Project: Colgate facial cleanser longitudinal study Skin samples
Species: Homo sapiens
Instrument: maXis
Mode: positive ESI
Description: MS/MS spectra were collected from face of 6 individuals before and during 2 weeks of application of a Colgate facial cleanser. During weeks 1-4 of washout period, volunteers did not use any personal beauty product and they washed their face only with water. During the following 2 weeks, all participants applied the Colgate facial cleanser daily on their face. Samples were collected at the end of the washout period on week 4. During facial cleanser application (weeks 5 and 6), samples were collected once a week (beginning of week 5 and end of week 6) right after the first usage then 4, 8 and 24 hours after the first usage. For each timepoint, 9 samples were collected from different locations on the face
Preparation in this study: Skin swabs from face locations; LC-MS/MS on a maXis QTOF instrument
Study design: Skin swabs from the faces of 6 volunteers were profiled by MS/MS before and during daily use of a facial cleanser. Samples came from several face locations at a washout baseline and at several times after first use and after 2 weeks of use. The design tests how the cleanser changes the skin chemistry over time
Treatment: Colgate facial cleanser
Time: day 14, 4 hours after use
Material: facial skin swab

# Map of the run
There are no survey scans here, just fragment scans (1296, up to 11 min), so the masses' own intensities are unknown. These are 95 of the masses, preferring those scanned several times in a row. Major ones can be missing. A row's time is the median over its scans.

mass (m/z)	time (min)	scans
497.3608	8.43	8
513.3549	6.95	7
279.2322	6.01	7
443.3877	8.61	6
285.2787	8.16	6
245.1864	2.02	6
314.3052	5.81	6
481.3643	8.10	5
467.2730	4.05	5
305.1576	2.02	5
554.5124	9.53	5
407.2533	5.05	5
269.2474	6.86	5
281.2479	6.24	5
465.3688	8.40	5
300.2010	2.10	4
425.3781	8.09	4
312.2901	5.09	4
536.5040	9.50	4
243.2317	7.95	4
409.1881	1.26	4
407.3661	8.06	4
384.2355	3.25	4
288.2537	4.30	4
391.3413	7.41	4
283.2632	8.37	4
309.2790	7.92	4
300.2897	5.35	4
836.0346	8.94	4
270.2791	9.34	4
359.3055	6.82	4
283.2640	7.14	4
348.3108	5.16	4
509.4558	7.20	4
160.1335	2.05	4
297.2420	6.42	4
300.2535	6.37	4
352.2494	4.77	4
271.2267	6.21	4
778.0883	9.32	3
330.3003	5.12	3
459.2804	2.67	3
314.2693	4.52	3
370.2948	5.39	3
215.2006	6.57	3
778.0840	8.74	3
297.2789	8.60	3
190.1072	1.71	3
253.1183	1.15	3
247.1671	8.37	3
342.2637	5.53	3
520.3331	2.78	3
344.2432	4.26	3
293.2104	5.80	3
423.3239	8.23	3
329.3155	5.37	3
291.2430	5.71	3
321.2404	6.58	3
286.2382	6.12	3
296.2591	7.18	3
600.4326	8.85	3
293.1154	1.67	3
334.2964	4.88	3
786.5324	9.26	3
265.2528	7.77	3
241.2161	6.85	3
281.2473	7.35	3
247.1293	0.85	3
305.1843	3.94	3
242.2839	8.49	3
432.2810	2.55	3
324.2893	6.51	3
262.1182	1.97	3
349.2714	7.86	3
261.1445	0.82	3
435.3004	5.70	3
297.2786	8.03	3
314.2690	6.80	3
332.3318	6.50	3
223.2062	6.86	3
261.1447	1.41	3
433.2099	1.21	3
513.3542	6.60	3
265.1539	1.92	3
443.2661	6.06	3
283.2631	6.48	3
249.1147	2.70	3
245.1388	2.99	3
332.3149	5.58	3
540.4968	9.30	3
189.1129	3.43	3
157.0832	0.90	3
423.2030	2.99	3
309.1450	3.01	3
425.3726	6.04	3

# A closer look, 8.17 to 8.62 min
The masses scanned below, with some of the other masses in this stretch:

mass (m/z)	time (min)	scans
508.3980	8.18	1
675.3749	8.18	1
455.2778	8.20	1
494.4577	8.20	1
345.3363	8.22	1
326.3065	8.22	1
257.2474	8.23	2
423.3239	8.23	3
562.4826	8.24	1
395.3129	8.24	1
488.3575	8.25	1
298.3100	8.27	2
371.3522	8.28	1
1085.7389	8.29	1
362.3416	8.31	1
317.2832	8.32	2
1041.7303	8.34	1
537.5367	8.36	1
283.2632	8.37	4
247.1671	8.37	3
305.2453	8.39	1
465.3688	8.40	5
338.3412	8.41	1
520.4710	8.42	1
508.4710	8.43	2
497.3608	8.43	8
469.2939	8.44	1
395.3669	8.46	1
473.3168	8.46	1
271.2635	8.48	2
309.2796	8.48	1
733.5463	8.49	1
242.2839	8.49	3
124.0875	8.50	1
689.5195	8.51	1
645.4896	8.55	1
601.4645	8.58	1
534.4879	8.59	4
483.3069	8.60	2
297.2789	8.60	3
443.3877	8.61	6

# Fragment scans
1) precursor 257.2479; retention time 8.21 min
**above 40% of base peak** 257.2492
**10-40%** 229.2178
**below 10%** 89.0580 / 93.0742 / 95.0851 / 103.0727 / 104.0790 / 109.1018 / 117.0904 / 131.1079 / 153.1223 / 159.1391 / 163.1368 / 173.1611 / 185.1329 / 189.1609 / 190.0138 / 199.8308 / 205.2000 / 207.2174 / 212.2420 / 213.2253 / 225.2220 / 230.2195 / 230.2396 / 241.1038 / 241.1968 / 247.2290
Composition C16H33O2+; not identified further. This scan alone may not settle the call.

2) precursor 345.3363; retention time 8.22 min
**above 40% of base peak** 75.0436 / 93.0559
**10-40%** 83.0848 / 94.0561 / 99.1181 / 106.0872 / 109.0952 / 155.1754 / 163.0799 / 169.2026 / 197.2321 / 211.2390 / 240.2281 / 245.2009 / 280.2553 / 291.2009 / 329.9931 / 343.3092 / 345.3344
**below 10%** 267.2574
Ion formula probably C21H45O3+. Much of the strong signal is not assigned to this ion.

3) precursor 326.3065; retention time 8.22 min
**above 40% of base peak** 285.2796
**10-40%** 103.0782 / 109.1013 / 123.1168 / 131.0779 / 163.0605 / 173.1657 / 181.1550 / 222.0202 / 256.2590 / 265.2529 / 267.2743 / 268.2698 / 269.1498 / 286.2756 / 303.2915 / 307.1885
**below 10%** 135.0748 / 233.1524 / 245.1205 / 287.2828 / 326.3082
Composition C20H40NO2+; not identified further.

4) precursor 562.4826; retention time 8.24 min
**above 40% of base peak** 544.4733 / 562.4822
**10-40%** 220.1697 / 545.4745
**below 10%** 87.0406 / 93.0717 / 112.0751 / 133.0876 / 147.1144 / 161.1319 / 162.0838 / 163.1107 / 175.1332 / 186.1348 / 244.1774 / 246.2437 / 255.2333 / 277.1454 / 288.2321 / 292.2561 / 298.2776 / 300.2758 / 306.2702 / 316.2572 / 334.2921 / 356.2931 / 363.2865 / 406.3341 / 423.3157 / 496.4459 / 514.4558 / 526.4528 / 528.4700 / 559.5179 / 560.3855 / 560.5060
Ion formula probably C35H64NO4+.

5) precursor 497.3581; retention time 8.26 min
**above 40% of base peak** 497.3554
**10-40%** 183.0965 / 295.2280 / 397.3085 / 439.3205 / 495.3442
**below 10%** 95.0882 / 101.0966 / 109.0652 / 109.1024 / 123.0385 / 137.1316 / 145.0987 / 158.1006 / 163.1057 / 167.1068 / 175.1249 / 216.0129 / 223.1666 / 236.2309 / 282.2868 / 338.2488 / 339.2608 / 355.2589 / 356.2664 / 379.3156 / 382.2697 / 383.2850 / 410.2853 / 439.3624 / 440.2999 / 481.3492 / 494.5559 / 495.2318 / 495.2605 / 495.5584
Ion formula probably C30H50NaO4+. Another ion of the same compound would help confirm this.

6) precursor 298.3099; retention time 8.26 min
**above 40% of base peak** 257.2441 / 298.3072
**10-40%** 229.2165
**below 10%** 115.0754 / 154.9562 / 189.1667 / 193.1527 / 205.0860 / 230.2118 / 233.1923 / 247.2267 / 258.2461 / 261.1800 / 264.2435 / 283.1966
Ion formula probably C19H40NO+. Much of the strong signal is not assigned to this ion.

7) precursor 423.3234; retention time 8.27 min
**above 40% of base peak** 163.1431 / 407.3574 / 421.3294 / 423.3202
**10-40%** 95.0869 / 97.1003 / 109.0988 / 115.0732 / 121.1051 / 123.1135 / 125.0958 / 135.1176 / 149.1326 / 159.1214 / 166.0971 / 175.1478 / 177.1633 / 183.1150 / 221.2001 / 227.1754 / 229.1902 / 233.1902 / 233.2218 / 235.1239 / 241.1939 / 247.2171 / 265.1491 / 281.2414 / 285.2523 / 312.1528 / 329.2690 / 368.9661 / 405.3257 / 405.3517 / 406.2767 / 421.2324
Low-mass fragments fit 163.1431 C7H19N2O2+, 149.1326 C11H17+, 135.1176 C10H15+, 97.1003 C7H13+. No confident formula. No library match.

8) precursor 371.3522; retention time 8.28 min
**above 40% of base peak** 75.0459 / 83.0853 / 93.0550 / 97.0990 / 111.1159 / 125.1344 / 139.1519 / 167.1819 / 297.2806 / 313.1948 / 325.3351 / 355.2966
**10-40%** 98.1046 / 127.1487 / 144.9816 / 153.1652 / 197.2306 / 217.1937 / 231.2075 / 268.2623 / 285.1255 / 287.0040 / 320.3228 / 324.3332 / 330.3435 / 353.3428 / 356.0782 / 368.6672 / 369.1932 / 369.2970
Ion formula probably C23H47O3+.

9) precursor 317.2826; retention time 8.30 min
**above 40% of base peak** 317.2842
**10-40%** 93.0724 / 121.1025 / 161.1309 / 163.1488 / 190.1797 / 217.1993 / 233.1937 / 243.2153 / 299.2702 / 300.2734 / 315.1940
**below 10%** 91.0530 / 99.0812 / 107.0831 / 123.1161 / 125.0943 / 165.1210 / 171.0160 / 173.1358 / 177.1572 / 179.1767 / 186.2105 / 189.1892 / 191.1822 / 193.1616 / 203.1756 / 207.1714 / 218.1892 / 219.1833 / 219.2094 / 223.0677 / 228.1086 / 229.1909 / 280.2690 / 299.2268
Composition C22H37O+; not identified further.

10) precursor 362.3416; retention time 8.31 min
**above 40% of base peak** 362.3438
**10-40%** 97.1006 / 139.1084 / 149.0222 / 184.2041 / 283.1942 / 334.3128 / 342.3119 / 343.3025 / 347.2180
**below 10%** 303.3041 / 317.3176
Likely formula C24H43NO ([M+H]+, ion C24H44NO+).

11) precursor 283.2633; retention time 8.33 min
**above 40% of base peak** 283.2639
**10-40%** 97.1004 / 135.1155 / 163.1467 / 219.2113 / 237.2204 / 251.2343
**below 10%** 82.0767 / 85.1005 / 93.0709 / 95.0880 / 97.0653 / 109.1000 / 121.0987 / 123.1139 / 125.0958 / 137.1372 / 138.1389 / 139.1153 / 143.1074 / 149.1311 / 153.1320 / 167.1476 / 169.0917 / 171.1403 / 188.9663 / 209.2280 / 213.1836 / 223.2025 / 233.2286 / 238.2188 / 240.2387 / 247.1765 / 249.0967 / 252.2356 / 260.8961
Composition C18H35O2+; not identified further.
Peaks: 85.1005 C6H13+; 93.0709 C7H9+; 97.0653 C6H9O+; 97.1004 C7H13+; 109.1000 C8H13+; 125.0958 C8H13O+; 135.1155 C10H15+; 143.1074 C8H15O2+; 149.1311 C11H17+; 213.1836 C13H25O2+ (C5H10 lost); 219.2113 C16H27+; 237.2204 C16H29O+ (C2H6O lost); 283.2639 C18H35O2+ (precursor)

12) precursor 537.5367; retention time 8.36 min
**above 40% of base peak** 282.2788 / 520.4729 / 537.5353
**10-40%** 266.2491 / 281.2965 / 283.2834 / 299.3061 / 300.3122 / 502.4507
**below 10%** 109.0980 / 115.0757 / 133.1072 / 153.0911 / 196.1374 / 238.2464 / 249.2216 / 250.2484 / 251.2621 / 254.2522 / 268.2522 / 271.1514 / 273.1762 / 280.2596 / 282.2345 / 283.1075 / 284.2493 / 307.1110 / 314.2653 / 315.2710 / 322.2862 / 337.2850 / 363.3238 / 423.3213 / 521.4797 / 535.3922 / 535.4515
Likely formula C34H68N2O2 ([M+H]+, ion C34H69N2O2+). This scan alone may not settle the call.
Peaks: 115.0757 C6H11O2+; 153.0911 C9H13O2+; 249.2216 C17H29O+; 266.2491 C17H32NO+; 281.2965 C18H37N2+; 282.2788 C18H36NO+; 299.3061 C18H39N2O+; 537.5353 C34H69N2O2+ (precursor)
Possible structures for C34H68N2O2 [M+H]+ (probability): N-[2-(hexadecanoylamino)ethyl]hexadecanamide, CCCCCCCCCCCCCCCC(=O)NCCNC(=O)CCCCCCCCCCCCCCC 15%; not listed 85%

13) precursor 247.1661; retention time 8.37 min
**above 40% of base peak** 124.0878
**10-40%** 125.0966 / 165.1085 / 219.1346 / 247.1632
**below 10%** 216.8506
Composition C12H19N6+; not identified further. This scan alone may not settle the call.
Peaks: 124.0878 C6H10N3+; 219.1346 C10H15N6+ (C2H4 lost)

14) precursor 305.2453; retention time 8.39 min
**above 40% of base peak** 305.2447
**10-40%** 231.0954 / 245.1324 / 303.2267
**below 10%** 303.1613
Ion formula probably C20H33O2+. This scan alone may not settle the call.

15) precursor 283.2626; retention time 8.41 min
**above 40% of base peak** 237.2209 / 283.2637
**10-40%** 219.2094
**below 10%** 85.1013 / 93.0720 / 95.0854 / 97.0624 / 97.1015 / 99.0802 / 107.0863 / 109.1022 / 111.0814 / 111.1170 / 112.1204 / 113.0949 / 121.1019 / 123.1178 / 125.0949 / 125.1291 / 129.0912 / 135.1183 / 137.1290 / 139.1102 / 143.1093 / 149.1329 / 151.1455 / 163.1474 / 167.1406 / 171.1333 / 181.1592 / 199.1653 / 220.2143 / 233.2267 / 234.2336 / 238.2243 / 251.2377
Likely formula C18H34O2 ([M+H]+, ion C18H35O2+).
Peaks: 95.0854 C7H11+; 97.1015 C7H13+; 99.0802 C6H11O+; 107.0863 C8H11+; 111.0814 C7H11O+; 111.1170 C8H15+; 113.0949 C7H13O+; 121.1019 C9H13+; 123.1178 C9H15+; 125.0949 C8H13O+; 139.1102 C9H15O+; 149.1329 C11H17+; 181.1592 C12H21O+; 219.2094 C16H27+; 233.2267 C17H29+; 237.2209 C16H29O+ (C2H6O lost); 251.2377 C17H31O+ (CH4O lost); 283.2637 C18H35O2+ (precursor)

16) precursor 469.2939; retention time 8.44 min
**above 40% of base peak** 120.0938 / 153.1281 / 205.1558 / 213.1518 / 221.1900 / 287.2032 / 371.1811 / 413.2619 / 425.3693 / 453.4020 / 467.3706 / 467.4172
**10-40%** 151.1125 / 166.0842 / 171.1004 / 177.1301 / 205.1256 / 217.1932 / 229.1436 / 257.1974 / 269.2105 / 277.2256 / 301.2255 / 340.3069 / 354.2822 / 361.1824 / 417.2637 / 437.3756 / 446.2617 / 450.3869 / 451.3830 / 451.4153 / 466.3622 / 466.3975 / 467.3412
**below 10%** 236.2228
Ion formula probably C27H42NaO5+. Another ion of the same compound would help confirm this.

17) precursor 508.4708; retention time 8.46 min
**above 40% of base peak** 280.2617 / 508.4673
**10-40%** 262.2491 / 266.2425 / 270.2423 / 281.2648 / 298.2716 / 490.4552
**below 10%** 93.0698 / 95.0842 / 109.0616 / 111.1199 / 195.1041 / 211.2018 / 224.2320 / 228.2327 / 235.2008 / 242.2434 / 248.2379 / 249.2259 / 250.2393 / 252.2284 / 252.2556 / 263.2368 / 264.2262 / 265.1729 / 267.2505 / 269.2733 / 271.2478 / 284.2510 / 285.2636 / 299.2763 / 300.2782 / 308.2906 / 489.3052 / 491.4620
Probably Cer 32:2;O2, C32H61NO3, as [M+H]+. This scan alone may not settle the call.
Peaks: 93.0698 C7H9+; 95.0842 C7H11+; 228.2327 C14H30NO+; 248.2379 C17H30N+; 263.2368 C18H31O+; 270.2423 C16H32NO2+; 280.2617 C18H34NO+; 298.2716 C18H36NO2+; 508.4673 C32H62NO3+ (precursor)

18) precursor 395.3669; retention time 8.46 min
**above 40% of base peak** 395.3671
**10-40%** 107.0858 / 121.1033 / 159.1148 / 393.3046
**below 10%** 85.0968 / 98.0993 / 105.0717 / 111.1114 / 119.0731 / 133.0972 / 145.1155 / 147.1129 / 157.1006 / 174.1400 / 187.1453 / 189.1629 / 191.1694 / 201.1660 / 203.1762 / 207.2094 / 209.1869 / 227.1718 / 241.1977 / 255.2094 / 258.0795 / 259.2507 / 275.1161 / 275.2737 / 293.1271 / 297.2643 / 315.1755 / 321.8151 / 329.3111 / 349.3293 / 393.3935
Ion formula probably C29H47+. This scan alone may not settle the call.

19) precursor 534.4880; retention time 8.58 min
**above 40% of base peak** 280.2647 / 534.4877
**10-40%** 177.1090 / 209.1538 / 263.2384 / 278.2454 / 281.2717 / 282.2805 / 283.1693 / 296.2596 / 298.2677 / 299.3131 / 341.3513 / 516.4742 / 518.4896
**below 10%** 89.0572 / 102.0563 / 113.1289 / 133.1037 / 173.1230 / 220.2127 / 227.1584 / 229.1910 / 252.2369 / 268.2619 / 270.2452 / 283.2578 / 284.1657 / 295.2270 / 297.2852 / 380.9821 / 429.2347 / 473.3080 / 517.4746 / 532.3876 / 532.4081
Ion formula probably C34H64NO3+.
Peaks: 209.1538 C13H21O2+; 263.2384 C18H31O+; 268.2619 C17H34NO+; 278.2454 C18H32NO+; 280.2647 C18H34NO+; 282.2805 C18H36NO+; 295.2270 C18H31O3+; 296.2596 C18H34NO2+; 516.4742 C34H62NO2+ (H2O lost); 534.4877 C34H64NO3+ (precursor)

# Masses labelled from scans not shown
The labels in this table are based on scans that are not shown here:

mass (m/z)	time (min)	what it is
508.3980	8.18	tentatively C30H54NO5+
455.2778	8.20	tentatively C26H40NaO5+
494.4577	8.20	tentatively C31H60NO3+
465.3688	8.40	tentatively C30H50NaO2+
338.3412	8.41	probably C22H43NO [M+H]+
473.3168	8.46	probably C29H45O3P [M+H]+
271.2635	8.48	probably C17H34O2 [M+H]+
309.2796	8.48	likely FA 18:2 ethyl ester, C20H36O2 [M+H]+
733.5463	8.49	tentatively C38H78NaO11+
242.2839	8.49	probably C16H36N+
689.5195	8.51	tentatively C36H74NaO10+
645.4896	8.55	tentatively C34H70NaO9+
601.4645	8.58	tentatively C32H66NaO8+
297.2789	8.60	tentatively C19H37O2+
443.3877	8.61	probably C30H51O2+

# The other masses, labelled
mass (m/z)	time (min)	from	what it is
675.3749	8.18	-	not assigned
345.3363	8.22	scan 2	tentatively C21H45O3+ (the spectrum may be mixed)
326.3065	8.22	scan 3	probably C20H40NO2+
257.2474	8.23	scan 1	probably C16H33O2+
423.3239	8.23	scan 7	not assigned
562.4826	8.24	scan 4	tentatively C35H64NO4+
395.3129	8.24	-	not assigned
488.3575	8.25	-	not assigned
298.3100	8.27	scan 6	tentatively C19H40NO+ (the spectrum may be mixed)
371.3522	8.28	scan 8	tentatively C23H47O3+
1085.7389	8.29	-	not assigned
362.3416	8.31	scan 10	probably C24H43NO [M+H]+
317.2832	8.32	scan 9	probably C22H37O+
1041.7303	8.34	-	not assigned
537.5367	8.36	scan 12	probably C34H68N2O2 [M+H]+
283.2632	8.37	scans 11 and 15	probably C18H34O2 [M+H]+
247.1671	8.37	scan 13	probably C12H19N6+
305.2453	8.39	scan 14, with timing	tentatively C20H33O2+, though it may just be [M+Na]+ of the molecule that gives 283.2632 (C18H34O2)
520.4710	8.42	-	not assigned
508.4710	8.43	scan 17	likely Cer 32:2;O2, C32H61NO3 [M+H]+
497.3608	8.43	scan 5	tentatively C30H50NaO4+
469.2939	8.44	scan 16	tentatively C27H42NaO5+
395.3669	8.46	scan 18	tentatively C29H47+
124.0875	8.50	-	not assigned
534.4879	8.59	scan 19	tentatively C34H64NO3+
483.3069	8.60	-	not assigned